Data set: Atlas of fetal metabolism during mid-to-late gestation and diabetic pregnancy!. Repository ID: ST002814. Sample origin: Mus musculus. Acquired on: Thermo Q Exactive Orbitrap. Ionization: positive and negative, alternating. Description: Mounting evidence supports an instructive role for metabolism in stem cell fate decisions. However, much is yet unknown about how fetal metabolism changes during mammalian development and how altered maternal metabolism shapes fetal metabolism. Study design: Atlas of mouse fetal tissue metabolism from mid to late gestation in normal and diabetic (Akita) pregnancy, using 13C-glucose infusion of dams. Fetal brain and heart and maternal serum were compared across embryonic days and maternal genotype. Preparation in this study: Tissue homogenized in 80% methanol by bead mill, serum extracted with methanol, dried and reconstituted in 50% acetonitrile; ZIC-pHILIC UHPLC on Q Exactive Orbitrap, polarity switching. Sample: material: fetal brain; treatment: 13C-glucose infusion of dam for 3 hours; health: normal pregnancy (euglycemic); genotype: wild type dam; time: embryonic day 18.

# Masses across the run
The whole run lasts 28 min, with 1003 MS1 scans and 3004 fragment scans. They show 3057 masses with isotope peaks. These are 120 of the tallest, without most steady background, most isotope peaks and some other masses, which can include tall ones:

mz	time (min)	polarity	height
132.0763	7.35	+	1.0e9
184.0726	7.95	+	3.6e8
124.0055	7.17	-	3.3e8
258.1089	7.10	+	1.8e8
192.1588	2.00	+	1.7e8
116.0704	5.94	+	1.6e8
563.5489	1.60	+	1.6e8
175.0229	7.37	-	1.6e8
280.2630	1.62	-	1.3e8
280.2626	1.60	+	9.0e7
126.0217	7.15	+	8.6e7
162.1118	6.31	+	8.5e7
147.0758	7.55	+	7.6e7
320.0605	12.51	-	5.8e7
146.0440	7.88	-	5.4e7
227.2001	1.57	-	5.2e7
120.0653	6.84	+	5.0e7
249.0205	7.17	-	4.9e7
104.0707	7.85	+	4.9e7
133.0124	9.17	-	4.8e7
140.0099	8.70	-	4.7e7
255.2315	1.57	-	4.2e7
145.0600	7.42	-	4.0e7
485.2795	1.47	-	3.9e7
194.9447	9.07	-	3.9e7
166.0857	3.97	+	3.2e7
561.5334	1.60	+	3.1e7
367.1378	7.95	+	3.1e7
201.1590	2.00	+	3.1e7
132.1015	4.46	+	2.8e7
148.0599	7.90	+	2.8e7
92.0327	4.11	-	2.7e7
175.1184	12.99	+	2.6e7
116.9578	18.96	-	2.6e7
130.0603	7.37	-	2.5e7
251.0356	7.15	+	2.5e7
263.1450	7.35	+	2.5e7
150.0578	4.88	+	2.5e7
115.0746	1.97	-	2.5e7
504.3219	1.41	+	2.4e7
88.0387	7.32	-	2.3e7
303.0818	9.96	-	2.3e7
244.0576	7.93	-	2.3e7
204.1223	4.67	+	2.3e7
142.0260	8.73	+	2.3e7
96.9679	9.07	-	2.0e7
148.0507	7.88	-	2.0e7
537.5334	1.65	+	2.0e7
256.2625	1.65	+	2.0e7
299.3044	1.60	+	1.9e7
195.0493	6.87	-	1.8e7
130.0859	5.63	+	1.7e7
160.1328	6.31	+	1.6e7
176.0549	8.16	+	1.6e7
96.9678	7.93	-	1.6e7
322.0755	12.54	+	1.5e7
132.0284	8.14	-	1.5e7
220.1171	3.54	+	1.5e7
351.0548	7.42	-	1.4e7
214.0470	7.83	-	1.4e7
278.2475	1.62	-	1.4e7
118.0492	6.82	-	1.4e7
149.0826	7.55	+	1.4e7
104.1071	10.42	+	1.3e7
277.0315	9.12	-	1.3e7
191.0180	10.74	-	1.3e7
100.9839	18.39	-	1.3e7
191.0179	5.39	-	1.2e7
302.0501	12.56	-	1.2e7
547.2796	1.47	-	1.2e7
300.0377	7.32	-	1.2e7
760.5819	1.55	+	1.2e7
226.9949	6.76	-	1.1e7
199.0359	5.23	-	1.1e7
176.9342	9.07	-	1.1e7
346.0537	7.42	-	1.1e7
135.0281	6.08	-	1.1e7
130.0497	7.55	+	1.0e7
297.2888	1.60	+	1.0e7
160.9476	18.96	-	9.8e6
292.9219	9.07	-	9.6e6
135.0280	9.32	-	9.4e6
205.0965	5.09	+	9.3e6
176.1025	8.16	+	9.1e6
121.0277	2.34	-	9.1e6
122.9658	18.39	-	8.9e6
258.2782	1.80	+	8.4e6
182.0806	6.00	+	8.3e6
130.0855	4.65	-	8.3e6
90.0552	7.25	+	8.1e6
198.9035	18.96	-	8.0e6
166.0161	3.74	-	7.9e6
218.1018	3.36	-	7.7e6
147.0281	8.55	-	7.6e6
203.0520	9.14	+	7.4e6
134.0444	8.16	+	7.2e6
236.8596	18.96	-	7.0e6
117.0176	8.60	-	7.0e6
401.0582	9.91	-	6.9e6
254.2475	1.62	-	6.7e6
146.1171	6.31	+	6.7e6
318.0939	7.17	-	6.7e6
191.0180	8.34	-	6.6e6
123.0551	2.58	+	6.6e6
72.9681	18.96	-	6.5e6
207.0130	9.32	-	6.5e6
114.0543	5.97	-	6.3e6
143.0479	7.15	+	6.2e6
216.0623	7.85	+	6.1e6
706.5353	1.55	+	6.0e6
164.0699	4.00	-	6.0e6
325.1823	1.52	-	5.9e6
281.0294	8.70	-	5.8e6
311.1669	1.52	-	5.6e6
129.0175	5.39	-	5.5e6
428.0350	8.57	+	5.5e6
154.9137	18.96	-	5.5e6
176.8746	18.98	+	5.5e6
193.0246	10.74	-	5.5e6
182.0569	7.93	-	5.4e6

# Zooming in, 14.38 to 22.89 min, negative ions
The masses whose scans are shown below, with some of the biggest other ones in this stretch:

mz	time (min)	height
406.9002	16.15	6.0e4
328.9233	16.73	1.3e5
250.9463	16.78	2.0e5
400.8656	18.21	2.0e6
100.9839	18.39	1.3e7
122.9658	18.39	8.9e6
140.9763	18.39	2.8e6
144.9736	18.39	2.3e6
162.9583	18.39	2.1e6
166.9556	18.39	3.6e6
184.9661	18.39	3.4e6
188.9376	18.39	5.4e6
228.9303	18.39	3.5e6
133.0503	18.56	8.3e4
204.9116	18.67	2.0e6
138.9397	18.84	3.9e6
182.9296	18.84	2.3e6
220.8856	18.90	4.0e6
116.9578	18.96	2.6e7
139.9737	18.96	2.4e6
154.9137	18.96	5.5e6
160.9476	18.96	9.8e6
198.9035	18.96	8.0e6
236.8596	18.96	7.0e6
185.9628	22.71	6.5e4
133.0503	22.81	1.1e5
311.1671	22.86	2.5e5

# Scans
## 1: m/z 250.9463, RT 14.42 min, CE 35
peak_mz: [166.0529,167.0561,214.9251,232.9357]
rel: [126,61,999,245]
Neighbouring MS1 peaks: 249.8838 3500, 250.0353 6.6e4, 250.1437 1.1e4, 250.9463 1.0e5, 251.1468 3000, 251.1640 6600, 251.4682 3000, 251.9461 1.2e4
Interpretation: Reads as inorganic or metal-containing ion.

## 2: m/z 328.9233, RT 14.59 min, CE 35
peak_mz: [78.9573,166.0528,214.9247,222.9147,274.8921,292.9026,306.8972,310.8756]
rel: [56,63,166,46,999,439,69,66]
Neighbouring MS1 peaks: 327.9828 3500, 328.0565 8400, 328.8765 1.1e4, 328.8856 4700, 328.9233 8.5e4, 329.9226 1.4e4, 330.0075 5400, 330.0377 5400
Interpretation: Reads as inorganic or metal-containing ion.

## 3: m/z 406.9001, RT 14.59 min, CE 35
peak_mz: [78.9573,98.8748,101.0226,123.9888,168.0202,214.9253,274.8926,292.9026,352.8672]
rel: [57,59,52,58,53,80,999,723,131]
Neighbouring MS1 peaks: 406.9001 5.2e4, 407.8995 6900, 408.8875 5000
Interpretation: Reads as inorganic or metal-containing ion.

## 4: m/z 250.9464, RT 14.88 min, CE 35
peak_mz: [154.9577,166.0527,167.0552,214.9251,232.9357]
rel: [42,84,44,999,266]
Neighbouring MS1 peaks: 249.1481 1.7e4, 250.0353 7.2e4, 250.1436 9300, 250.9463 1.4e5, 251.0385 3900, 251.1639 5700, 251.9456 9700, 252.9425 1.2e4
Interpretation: Reads as inorganic or metal-containing ion.

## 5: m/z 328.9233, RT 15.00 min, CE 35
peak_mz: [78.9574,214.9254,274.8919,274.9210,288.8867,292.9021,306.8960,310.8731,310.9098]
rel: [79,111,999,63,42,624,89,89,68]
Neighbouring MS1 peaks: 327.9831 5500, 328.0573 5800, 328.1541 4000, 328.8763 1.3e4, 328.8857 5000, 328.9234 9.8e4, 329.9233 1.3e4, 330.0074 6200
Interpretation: Reads as inorganic or metal-containing ion.

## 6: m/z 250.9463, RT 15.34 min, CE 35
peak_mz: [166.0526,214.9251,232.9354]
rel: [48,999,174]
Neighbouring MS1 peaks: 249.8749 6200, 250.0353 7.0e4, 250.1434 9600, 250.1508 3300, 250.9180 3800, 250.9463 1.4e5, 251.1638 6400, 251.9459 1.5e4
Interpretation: Reads as inorganic or metal-containing ion.

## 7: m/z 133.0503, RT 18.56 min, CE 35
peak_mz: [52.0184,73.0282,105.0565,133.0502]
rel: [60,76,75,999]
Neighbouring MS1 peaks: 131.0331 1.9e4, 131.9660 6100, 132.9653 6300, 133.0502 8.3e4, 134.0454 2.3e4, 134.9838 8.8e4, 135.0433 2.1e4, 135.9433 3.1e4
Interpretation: Ion formula C5H9O4-; adduct and structure open.
Fragment ions: 73.0282 = C3H5O2- (loss of C2H4O2) | 105.0565 = C4H9O3- (loss of CO) | 133.0502 = C5H9O4- (precursor)

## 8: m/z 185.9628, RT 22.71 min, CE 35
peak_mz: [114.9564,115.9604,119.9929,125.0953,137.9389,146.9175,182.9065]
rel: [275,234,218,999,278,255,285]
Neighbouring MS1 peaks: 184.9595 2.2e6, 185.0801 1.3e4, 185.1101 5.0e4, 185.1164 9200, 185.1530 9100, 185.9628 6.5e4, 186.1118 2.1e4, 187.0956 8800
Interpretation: Reads as inorganic or metal-containing ion.

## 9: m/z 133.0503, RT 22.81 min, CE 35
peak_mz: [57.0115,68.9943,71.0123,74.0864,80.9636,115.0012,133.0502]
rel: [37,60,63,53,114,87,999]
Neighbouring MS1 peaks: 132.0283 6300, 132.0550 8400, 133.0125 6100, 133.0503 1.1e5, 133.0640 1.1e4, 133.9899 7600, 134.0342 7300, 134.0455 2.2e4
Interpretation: Best ion formula, uncertain: C5H9O4-. This scan alone may not settle the call.

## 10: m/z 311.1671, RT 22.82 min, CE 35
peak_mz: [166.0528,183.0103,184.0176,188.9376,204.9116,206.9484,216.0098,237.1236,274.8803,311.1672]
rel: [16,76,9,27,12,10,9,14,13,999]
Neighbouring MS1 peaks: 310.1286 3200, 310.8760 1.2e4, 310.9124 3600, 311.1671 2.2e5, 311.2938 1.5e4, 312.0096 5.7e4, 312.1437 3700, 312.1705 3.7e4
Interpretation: Best ion formula, uncertain: C17H27O3S-.

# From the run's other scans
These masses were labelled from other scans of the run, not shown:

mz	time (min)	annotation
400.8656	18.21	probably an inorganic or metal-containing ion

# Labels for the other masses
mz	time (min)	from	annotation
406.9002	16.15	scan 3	probably an inorganic or metal-containing ion
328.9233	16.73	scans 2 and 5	probably an inorganic or metal-containing ion
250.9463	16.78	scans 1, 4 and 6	probably an inorganic or metal-containing ion
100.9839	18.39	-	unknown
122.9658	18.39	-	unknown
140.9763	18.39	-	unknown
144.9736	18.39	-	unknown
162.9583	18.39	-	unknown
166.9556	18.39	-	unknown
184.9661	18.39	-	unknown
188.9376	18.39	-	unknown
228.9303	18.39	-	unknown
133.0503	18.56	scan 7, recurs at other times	C5H9O4- (perhaps background, or a peak's tail)
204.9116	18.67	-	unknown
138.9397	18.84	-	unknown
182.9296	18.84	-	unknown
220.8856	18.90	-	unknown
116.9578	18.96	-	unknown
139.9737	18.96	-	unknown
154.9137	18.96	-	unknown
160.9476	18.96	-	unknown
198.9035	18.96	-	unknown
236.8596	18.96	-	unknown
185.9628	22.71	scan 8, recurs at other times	probably an inorganic or metal-containing ion (perhaps background, or a peak's tail)
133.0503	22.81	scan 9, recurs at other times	tentatively C5H9O4- (perhaps background, or a peak's tail)
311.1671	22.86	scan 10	tentatively C17H27O3S-